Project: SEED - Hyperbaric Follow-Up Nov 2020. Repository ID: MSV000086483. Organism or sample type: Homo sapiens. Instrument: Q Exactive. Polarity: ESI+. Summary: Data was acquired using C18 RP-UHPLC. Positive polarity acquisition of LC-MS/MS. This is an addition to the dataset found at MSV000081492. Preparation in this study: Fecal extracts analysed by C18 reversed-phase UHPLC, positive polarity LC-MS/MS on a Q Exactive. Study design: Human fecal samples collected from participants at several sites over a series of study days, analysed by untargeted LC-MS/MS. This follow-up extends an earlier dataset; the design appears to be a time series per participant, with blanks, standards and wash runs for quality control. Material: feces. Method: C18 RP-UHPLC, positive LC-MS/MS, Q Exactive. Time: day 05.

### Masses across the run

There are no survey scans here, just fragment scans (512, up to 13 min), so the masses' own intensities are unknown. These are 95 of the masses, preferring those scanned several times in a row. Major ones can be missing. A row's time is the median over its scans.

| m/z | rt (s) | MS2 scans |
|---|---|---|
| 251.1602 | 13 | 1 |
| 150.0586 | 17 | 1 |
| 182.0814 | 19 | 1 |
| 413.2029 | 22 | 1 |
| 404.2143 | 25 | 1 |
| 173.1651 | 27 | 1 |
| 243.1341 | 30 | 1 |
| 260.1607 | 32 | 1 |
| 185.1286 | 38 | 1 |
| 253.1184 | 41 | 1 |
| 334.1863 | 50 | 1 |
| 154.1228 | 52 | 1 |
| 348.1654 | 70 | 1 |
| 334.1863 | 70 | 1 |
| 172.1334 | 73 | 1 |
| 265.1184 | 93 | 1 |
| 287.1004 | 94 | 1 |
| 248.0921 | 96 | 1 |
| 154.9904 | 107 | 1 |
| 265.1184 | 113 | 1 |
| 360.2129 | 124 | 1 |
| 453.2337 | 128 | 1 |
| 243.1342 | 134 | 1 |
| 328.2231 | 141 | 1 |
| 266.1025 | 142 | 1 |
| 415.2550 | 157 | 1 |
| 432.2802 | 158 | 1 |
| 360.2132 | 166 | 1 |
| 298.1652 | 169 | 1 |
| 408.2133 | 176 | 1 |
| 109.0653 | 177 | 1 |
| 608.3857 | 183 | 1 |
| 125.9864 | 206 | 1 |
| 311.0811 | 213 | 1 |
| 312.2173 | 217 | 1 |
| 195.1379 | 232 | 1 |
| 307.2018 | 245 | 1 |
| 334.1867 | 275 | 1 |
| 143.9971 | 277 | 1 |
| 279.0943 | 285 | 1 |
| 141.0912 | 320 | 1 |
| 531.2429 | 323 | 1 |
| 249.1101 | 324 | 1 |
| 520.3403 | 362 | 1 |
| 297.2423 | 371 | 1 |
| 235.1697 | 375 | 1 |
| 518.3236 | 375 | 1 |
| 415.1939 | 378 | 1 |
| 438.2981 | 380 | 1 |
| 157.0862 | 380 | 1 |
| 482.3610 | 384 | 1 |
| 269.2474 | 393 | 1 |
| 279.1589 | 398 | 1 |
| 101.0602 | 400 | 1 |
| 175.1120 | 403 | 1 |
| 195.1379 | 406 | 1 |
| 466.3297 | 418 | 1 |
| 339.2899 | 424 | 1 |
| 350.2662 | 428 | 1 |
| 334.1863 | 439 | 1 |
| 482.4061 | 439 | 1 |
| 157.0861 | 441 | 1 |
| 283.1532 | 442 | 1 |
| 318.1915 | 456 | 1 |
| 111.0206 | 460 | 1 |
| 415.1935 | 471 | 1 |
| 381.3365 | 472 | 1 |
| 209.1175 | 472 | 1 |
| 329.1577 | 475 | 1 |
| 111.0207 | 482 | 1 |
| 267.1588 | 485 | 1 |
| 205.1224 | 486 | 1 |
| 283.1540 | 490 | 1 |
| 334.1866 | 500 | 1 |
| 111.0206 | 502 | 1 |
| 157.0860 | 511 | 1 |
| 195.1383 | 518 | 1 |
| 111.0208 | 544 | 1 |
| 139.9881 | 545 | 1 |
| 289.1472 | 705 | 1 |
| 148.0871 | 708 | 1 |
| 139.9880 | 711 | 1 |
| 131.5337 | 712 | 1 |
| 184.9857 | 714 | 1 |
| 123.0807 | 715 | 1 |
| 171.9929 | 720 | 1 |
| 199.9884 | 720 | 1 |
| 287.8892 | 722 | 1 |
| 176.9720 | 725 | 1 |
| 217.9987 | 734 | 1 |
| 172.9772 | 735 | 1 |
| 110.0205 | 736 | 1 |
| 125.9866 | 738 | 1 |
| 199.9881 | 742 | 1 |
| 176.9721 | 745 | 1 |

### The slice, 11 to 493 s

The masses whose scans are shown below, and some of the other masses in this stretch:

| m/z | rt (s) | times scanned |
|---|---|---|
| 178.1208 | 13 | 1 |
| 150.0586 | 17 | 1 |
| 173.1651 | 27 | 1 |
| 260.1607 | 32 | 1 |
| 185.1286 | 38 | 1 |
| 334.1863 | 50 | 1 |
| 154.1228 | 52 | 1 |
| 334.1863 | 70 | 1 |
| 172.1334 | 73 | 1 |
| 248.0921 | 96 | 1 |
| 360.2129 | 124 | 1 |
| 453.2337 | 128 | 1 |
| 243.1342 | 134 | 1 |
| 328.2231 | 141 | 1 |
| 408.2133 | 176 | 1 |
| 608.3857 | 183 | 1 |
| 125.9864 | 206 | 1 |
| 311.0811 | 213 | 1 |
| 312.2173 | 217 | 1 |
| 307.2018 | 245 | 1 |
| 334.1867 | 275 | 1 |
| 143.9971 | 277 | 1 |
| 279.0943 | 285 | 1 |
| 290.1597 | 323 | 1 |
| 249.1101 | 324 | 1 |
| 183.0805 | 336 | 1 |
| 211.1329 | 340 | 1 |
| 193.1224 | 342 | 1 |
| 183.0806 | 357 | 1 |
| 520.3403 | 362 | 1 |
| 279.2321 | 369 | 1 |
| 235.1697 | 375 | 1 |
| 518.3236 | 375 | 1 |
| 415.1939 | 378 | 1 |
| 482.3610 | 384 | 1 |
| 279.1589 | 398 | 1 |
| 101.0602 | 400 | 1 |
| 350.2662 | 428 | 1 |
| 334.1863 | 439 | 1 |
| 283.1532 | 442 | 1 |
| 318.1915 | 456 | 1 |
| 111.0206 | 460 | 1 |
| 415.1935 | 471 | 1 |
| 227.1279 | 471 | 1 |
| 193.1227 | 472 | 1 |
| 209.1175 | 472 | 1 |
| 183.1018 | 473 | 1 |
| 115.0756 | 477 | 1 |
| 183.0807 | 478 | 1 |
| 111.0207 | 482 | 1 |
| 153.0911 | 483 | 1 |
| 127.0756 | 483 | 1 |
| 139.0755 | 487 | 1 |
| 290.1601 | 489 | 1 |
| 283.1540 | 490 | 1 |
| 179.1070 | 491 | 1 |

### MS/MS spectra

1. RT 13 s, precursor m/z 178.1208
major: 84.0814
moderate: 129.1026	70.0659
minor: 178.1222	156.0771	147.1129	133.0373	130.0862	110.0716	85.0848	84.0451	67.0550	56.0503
Likely formula C11H15NO ([M+H]+, ion C11H16NO+).
Annotated peaks: 178.1222: C11H16NO+ (precursor); 84.0814: C5H10N+ loss of C6H6O; 84.0451: C4H6NO+ loss of C7H10; 70.0659: C4H8N+

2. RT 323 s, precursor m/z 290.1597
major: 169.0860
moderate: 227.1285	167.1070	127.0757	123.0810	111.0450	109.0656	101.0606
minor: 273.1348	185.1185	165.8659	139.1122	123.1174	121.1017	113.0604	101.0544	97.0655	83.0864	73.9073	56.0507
Likely formula C13H20O6 ([M+NH4]+, ion C13H24NO6+).
Chance of each structure for C13H20O6 [M+NH4]+: 6,8-dioxotridecanedioic acid, O=C(O)CCCCC(=O)CC(=O)CCCCC(=O)O (0.05); CCC1CC(=O)OC(C)CC(=O)OC(C)CC(=O)O1 (0.03); CC(C)(CC(=O)CC(=O)CC(C)(C)C(=O)O)C(=O)O (in silico) (0.03); other (0.89)
Annotated peaks: 273.1348: C13H21O6+ loss of NH3; 227.1285: C12H19O4+ loss of CH5NO2; 185.1185: C10H17O3+; 169.0860: C9H13O3+; 167.1070: C10H15O2+; 139.1122: C9H15O+; 127.0757: C7H11O2+; 123.1174: C9H15+; 123.0810: C8H11O+; 121.1017: C9H13+; 113.0604: C6H9O2+; 111.0450: C6H7O2+; 109.0656: C7H9O+; 101.0606: C5H9O2+; 97.0655: C6H9O+; 83.0864: C6H11+

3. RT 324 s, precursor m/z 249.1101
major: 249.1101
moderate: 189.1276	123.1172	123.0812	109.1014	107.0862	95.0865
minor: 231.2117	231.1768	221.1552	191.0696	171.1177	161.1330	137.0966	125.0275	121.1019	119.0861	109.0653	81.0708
Ion formula C12H18NaO4+; adduct and structure open. Another ion of the same compound would help confirm this.
Annotated peaks: 249.1101: C12H18NaO4+ (precursor); 137.0966: C9H13O+; 123.1172: C9H15+; 123.0812: C8H11O+; 121.1019: C9H13+; 119.0861: C9H11+; 109.1014: C8H13+; 109.0653: C7H9O+; 107.0862: C8H11+; 95.0865: C7H11+; 81.0708: C6H9+

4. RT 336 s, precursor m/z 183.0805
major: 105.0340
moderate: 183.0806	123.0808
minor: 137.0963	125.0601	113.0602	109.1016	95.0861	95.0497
Ion formula C13H11O+; adduct and structure open. Class: Benzene and substituted derivatives.
Annotated peaks: 183.0806: C13H11O+ (precursor); 105.0340: C7H5O+ loss of C6H6

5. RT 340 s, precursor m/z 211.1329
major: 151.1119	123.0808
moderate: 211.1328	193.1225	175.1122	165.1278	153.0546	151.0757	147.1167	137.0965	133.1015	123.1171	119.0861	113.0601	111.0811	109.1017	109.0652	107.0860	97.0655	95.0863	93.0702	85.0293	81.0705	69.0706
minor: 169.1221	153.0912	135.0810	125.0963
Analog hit: 2-(6-hydroxy-6-methyloctyl)-2H-furan-5-one | CCC(C)(O)CCCCCC1C=CC(=O)O1 | [M+H-H2O]+ | delta +1.9793 | +O -CH2. 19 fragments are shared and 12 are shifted. That gives C12H19O3+. The formula is firmer than the structure.
Annotated peaks: 211.1328: C12H19O3+ (precursor); 193.1225: C12H17O2+ loss of H2O; 175.1122: C12H15O+ loss of 2 H2O; 165.1278: C11H17O+ loss of CH2O2; 153.0912: C9H13O2+ loss of C3H6O; 151.1119: C10H15O+ loss of C2H4O2; 151.0757: C9H11O2+ loss of C3H8O; 147.1167: C11H15+ loss of CH2O2 + H2O; 137.0965: C9H13O+ loss of C3H6O2; 135.0810: C9H11O+ loss of C3H8O2; 133.1015: C10H13+ loss of C2H6O3; 125.0963: C8H13O+ loss of C4H6O2; 123.1171: C9H15+ loss of C3H4O3; 123.0808: C8H11O+ loss of C4H8O2; 119.0861: C9H11+ loss of C3H8O3; 113.0601: C6H9O2+ loss of C6H10O; 111.0811: C7H11O+; 109.1017: C8H13+; 109.0652: C7H9O+; 107.0860: C8H11+; 97.0655: C6H9O+; 95.0863: C7H11+; 93.0702: C7H9+; 85.0293: C4H5O2+; 81.0705: C6H9+; 69.0706: C5H9+

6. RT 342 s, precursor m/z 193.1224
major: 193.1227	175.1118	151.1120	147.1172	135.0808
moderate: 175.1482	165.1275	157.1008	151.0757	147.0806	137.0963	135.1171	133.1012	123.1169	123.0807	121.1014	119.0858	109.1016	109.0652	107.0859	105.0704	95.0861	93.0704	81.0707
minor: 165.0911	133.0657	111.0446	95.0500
Ion formula C12H17O2+; adduct and structure open.
Annotated peaks: 193.1227: C12H17O2+ (precursor); 175.1118: C12H15O+ loss of H2O; 165.1275: C11H17O+ loss of CO; 165.0911: C10H13O2+ loss of C2H4; 157.1008: C12H13+ loss of 2 H2O; 151.1120: C10H15O+ loss of C2H2O; 151.0757: C9H11O2+ loss of C3H6; 147.1172: C11H15+ loss of CH2O2; 147.0806: C10H11O+ loss of C2H6O; 137.0963: C9H13O+ loss of C3H4O; 135.1171: C10H15+ loss of C2H2O2; 135.0808: C9H11O+ loss of C3H6O; 133.1012: C10H13+ loss of C2H4O2; 133.0657: C9H9O+ loss of C3H8O; 123.1169: C9H15+ loss of C3H2O2; 123.0807: C8H11O+ loss of C4H6O; 121.1014: C9H13+ loss of C3H4O2; 119.0858: C9H11+ loss of C3H6O2; 111.0446: C6H7O2+ loss of C6H10; 109.1016: C8H13+ loss of C4H4O2; 109.0652: C7H9O+ loss of C5H8O; 107.0859: C8H11+ loss of C4H6O2; 105.0704: C8H9+ loss of C4H8O2; 95.0861: C7H11+ loss of C5H6O2; 95.0500: C6H7O+ loss of C6H10O; 93.0704: C7H9+; 81.0707: C6H9+

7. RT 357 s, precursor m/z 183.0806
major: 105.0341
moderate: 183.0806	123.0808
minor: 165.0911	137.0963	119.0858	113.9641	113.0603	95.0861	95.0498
Ion formula C13H11O+; adduct and structure open. Class: Benzene and substituted derivatives.
Annotated peaks: 183.0806: C13H11O+ (precursor); 105.0341: C7H5O+ loss of C6H6

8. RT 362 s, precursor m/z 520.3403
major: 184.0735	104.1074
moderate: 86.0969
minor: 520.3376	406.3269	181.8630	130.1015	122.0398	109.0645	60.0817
Level 3: LPC 18:2 | C26H50NO7P | [M+H]+. Double-bond position and branching are not determined.
Annotated peaks: 520.3376: C26H51NO7P+ (precursor); 184.0735: C5H15NO4P+; 104.1074: C5H14NO+; 86.0969: C5H12N+; 60.0817: C3H10N+

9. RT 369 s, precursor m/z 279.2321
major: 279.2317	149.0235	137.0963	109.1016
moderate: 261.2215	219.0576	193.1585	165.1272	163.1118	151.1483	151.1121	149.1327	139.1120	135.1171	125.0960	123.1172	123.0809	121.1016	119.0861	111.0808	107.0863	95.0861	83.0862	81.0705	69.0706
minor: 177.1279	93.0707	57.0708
Ion formula C18H31O2+; adduct and structure open.
Annotated peaks: 279.2317: C18H31O2+ (precursor); 261.2215: C18H29O+ loss of H2O; 193.1585: C13H21O+ loss of C5H10O; 177.1279: C12H17O+; 165.1272: C11H17O+; 163.1118: C11H15O+; 151.1483: C11H19+; 151.1121: C10H15O+; 149.1327: C11H17+; 139.1120: C9H15O+; 137.0963: C9H13O+; 135.1171: C10H15+; 125.0960: C8H13O+; 123.1172: C9H15+; 123.0809: C8H11O+; 121.1016: C9H13+; 119.0861: C9H11+; 111.0808: C7H11O+; 109.1016: C8H13+; 107.0863: C8H11+; 95.0861: C7H11+; 93.0707: C7H9+; 83.0862: C6H11+; 81.0705: C6H9+; 69.0706: C5H9+; 57.0708: C4H9+

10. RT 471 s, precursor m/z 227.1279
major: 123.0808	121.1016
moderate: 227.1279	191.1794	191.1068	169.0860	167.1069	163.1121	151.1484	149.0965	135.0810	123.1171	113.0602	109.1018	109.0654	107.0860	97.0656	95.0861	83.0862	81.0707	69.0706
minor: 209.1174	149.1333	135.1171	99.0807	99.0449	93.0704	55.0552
Ion formula C12H19O4+; adduct and structure open.
Annotated peaks: 227.1279: C12H19O4+ (precursor); 209.1174: C12H17O3+ loss of H2O; 191.1068: C12H15O2+ loss of 2 H2O; 169.0860: C9H13O3+ loss of C3H6O; 167.1069: C10H15O2+ loss of C2H4O2; 163.1121: C11H15O+ loss of CH2O2 + H2O; 149.1333: C11H17+ loss of CH2O4; 149.0965: C10H13O+ loss of C2H6O3; 135.1171: C10H15+ loss of C2H4O4; 135.0810: C9H11O+ loss of C3H8O3; 123.1171: C9H15+; 123.0808: C8H11O+; 121.1016: C9H13+; 113.0602: C6H9O2+; 109.1018: C8H13+; 109.0654: C7H9O+; 107.0860: C8H11+; 99.0807: C6H11O+; 99.0449: C5H7O2+; 97.0656: C6H9O+; 95.0861: C7H11+; 93.0704: C7H9+; 83.0862: C6H11+; 81.0707: C6H9+; 69.0706: C5H9+; 55.0552: C4H7+

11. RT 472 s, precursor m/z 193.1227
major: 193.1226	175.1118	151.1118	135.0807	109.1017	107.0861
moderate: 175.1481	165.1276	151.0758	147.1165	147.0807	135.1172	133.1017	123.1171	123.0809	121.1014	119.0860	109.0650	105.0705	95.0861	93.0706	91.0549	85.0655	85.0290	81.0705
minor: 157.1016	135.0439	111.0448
Ion formula C12H17O2+; adduct and structure open.
Annotated peaks: 193.1226: C12H17O2+ (precursor); 175.1118: C12H15O+ loss of H2O; 165.1276: C11H17O+ loss of CO; 157.1016: C12H13+ loss of 2 H2O; 151.1118: C10H15O+ loss of C2H2O; 151.0758: C9H11O2+ loss of C3H6; 147.1165: C11H15+ loss of CH2O2; 147.0807: C10H11O+ loss of C2H6O; 135.1172: C10H15+ loss of C2H2O2; 135.0807: C9H11O+ loss of C3H6O; 135.0439: C8H7O2+ loss of C4H10; 133.1017: C10H13+ loss of C2H4O2; 123.1171: C9H15+ loss of C3H2O2; 123.0809: C8H11O+ loss of C4H6O; 121.1014: C9H13+ loss of C3H4O2; 119.0860: C9H11+ loss of C3H6O2; 111.0448: C6H7O2+ loss of C6H10; 109.1017: C8H13+ loss of C4H4O2; 109.0650: C7H9O+ loss of C5H8O; 107.0861: C8H11+ loss of C4H6O2; 105.0705: C8H9+ loss of C4H8O2; 95.0861: C7H11+ loss of C5H6O2; 93.0706: C7H9+; 91.0549: C7H7+; 85.0655: C5H9O+; 85.0290: C4H5O2+; 81.0705: C6H9+

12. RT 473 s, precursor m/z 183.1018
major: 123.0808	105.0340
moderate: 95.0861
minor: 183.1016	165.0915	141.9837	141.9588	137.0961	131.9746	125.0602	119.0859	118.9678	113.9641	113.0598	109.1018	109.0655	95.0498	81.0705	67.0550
Likely formula C10H14O3 ([M+H]+, ion C10H15O3+).
Annotated peaks: 183.1016: C10H15O3+ (precursor); 137.0961: C9H13O+ loss of CH2O2; 123.0808: C8H11O+ loss of C2H4O2; 119.0859: C9H11+ loss of CH2O2 + H2O; 113.0598: C6H9O2+ loss of C4H6O; 109.1018: C8H13+ loss of C2H2O3; 109.0655: C7H9O+ loss of C3H6O2; 105.0340: C7H5O+; 95.0861: C7H11+ loss of C3H4O3

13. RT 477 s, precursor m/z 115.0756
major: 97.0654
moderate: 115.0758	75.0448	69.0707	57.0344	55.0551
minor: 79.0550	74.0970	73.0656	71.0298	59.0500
Likely formula C6H10O2 ([M+H]+, ion C6H11O2+).
Chance of each structure for C6H10O2 [M+H]+: Hexane-2,5-dione, CC(=O)CCC(C)=O (0.19); 4-hydroxyhex-4-en-2-one, CC=C(O)CC(C)=O (0.08); 1-prop-1-en-2-yloxypropan-2-one, C=C(C)OCC(C)=O (0.04); other (0.69)
Annotated peaks: 115.0758: C6H11O2+ (precursor); 97.0654: C6H9O+ loss of H2O; 79.0550: C6H7+ loss of 2 H2O; 75.0448: C3H7O2+ loss of C3H4; 73.0656: C4H9O+ loss of C2H2O; 69.0707: C5H9+ loss of CH2O2; 59.0500: C3H7O+ loss of C3H4O; 57.0344: C3H5O+ loss of C3H6O; 55.0551: C4H7+ loss of C2H4O2

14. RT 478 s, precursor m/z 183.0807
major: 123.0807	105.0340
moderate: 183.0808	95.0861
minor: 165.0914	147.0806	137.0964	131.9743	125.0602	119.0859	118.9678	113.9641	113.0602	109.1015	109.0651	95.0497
Best structure, with high confidence: Benzophenone, O=C(c1ccccc1)c1ccccc1 (C13H10O, [M+H]+). Class: Benzene and substituted derivatives.
Chance of each structure for C13H10O [M+H]+: Benzophenone, O=C(c1ccccc1)c1ccccc1 (0.94); other (0.06)
Annotated peaks: 183.0808: C13H11O+ (precursor); 105.0340: C7H5O+ benzoyl

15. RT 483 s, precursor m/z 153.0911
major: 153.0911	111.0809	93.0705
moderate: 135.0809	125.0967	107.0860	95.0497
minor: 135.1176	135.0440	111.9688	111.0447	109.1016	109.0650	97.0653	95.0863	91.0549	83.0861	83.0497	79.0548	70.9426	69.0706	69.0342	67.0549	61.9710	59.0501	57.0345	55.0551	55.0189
Ion formula C9H13O2+; adduct and structure open.
Annotated peaks: 153.0911: C9H13O2+ (precursor); 135.0809: C9H11O+ loss of H2O; 125.0967: C8H13O+ loss of CO; 111.0809: C7H11O+ loss of C2H2O; 111.0447: C6H7O2+ loss of C3H6; 109.1016: C8H13+ loss of CO2; 109.0650: C7H9O+ loss of C2H4O; 107.0860: C8H11+ loss of CH2O2; 97.0653: C6H9O+ loss of C3H4O; 95.0863: C7H11+ loss of C2H2O2; 95.0497: C6H7O+ loss of C3H6O; 93.0705: C7H9+ loss of C2H4O2; 91.0549: C7H7+ loss of C2H6O2; 83.0861: C6H11+ loss of C3H2O2; 79.0548: C6H7+ loss of C3H6O2; 69.0706: C5H9+ loss of C4H4O2; 67.0549: C5H7+ loss of C4H6O2; 55.0551: C4H7+ loss of C5H6O2

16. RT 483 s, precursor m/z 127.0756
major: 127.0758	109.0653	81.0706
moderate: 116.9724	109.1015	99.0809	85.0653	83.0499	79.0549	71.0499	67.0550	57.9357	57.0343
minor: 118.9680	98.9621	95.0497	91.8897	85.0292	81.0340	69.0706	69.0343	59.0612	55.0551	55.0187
Likely formula C7H10O2 ([M+H]+, ion C7H11O2+).
Chance of each structure for C7H10O2 [M+H]+: 2-methylhex-2-enedial, CC(C=O)=CCCC=O (0.11); other (0.89)
Annotated peaks: 127.0758: C7H11O2+ (precursor); 109.0653: C7H9O+ loss of H2O; 99.0809: C6H11O+ loss of CO; 95.0497: C6H7O+ loss of CH4O; 85.0653: C5H9O+ loss of C2H2O; 83.0499: C5H7O+ loss of C2H4O; 81.0706: C6H9+ loss of CH2O2; 79.0549: C6H7+ loss of CH4O2; 71.0499: C4H7O+ loss of C3H4O; 69.0706: C5H9+ loss of C2H2O2; 69.0343: C4H5O+ loss of C3H6O; 67.0550: C5H7+ loss of C2H4O2; 57.0343: C3H5O+ loss of C4H6O; 55.0551: C4H7+ loss of C3H4O2

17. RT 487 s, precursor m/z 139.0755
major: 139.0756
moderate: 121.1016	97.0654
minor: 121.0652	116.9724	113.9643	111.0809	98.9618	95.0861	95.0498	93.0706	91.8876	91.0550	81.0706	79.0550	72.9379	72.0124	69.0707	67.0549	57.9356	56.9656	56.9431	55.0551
Ion formula C8H11O2+; adduct and structure open.
Chance of each structure for C8H10O2 [M+H]+: 2-Acetyl-3,5-dimethylfuran, CC(=O)c1oc(C)cc1C (0.05); 3-Acetyl-2,5-dimethylfuran, CC(=O)c1cc(C)oc1C (0.05); 1-(4,5-dimethylfuran-2-yl)ethanone, CC(=O)c1cc(C)c(C)o1 (0.04); [(E)-hex-2-en-4-ynyl] acetate, CC#CC=CCOC(C)=O (0.03); other (0.83)
Annotated peaks: 139.0756: C8H11O2+ (precursor); 121.0652: C8H9O+ loss of H2O; 111.0809: C7H11O+ loss of CO; 97.0654: C6H9O+ loss of C2H2O; 95.0861: C7H11+ loss of CO2; 95.0498: C6H7O+ loss of C2H4O; 93.0706: C7H9+ loss of CH2O2; 91.0550: C7H7+ loss of CH4O2; 81.0706: C6H9+ loss of C2H2O2; 79.0550: C6H7+ loss of C2H4O2; 69.0707: C5H9+ loss of C3H2O2; 67.0549: C5H7+ loss of C3H4O2; 55.0551: C4H7+ loss of C4H4O2

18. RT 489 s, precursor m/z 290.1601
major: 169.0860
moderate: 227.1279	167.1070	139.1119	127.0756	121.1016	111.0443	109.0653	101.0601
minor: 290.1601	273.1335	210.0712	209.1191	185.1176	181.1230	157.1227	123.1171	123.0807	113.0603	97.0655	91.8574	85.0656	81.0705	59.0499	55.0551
Ion formula C13H24NO6+; adduct and structure open.
Annotated peaks: 290.1601: C13H24NO6+ (precursor); 273.1335: C13H21O6+ loss of NH3; 227.1279: C12H19O4+ loss of CH5NO2; 185.1176: C10H17O3+; 169.0860: C9H13O3+; 167.1070: C10H15O2+; 157.1227: C9H17O2+; 139.1119: C9H15O+; 127.0756: C7H11O2+; 123.1171: C9H15+; 123.0807: C8H11O+; 121.1016: C9H13+; 111.0443: C6H7O2+; 109.0653: C7H9O+; 101.0601: C5H9O2+

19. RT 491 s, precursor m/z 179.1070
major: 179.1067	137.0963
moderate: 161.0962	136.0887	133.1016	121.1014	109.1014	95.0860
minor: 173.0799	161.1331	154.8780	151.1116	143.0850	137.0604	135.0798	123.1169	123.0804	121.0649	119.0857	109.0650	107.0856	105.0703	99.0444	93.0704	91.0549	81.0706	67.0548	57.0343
Likely formula C11H14O2 ([M+H]+, ion C11H15O2+). Class: Organooxygen compounds.
Chance of each structure for C11H14O2 [M+H]+: 3-acetyl-2,4,4-trimethylcyclohexa-2,5-dien-1-one, CC(=O)C1=C(C)C(=O)C=CC1(C)C (0.16); 2,6-dimethyl-6-(2-oxopropyl)cyclohexa-2,4-dien-1-one, CC(=O)CC1(C)C=CC=C(C)C1=O (0.10); 5-acetyl-4,6,6-trimethylcyclohexa-2,4-dien-1-one, CC(=O)C1=C(C)C=CC(=O)C1(C)C (0.07); other (0.67)
Annotated peaks: 179.1067: C11H15O2+ (precursor); 161.0962: C11H13O+ loss of H2O; 151.1116: C10H15O+ loss of CO; 137.0963: C9H13O+ loss of C2H2O; 136.0887: C9H12O+•; 133.1016: C10H13+ loss of CH2O2; 123.1169: C9H15+ loss of C2O2; 123.0804: C8H11O+ loss of C3H4O; 121.1014: C9H13+ loss of C2H2O2; 121.0649: C8H9O+ loss of C3H6O; 119.0857: C9H11+ loss of C2H4O2; 109.1014: C8H13+ loss of C3H2O2; 109.0650: C7H9O+ loss of C4H6O; 105.0703: C8H9+ loss of C3H6O2; 99.0444: C5H7O2+ loss of C6H8; 95.0860: C7H11+ loss of C4H4O2; 93.0704: C7H9+ loss of C4H6O2; 81.0706: C6H9+ loss of C5H6O2

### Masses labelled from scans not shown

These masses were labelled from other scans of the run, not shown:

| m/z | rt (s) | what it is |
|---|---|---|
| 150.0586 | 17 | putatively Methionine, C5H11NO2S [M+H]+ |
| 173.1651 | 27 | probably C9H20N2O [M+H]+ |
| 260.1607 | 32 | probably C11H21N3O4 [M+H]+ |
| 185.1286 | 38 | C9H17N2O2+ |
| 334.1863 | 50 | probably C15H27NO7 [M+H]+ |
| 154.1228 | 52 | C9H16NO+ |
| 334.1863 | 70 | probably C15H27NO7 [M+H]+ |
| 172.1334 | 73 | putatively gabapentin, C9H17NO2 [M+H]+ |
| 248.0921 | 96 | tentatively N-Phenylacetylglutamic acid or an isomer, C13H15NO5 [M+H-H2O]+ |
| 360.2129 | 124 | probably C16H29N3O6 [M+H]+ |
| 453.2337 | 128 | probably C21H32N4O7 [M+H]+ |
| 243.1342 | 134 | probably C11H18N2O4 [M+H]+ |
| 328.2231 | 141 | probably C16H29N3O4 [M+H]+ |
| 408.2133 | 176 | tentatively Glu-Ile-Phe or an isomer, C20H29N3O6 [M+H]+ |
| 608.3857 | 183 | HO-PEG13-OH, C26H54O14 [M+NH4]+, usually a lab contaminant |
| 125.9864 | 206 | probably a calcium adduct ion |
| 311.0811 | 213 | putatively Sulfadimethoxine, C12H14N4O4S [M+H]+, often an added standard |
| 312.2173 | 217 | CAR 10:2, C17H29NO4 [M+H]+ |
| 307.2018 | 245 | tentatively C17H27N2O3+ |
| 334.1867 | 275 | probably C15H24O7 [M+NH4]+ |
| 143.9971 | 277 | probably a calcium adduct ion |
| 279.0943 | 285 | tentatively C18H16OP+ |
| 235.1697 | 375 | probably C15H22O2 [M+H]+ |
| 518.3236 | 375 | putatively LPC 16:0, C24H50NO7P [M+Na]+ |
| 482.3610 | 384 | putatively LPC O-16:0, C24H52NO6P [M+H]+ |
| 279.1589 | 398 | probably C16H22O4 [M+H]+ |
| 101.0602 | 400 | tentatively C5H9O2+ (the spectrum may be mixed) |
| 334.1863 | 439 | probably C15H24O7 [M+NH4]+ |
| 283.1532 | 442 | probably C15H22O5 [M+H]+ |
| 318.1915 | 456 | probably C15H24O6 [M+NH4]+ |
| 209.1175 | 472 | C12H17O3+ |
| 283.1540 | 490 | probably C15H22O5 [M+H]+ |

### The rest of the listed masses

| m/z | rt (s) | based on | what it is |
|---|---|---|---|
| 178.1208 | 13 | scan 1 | probably C11H15NO [M+H]+ |
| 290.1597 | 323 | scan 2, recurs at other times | probably C13H20O6 [M+NH4]+ (perhaps background, or a peak's tail) |
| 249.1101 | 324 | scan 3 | probably C12H18NaO4+ |
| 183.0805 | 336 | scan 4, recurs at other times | C13H11O+ (perhaps background, or a peak's tail) |
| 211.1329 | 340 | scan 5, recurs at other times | C12H19O3+ (perhaps background, or a peak's tail) |
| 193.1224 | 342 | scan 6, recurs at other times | C12H17O2+ (perhaps background, or a peak's tail) |
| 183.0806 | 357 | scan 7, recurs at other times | C13H11O+ (perhaps background, or a peak's tail) |
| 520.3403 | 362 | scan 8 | LPC 18:2, C26H50NO7P [M+H]+ |
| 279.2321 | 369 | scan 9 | C18H31O2+ |
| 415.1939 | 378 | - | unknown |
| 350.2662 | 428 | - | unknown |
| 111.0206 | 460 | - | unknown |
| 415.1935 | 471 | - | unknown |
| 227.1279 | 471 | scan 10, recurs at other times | C12H19O4+ (perhaps background, or a peak's tail) |
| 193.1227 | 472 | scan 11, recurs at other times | C12H17O2+ (perhaps background, or a peak's tail) |
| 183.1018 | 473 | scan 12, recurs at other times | probably C10H14O3 [M+H]+ (perhaps background, or a peak's tail) |
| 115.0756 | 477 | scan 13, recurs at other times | probably C6H10O2 [M+H]+ (perhaps background, or a peak's tail) |
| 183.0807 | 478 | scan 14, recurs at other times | Benzophenone, C13H10O [M+H]+, usually a lab contaminant (perhaps background, or a peak's tail) |
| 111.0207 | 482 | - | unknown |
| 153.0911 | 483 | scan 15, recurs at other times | C9H13O2+ (perhaps background, or a peak's tail) |
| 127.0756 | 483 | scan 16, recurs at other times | probably C7H10O2 [M+H]+ (perhaps background, or a peak's tail) |
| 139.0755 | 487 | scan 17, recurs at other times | C8H11O2+ (perhaps background, or a peak's tail) |
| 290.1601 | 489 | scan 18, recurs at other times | C13H24NO6+ (perhaps background, or a peak's tail) |
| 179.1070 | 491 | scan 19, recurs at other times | probably C11H14O2 [M+H]+ (perhaps background, or a peak's tail) |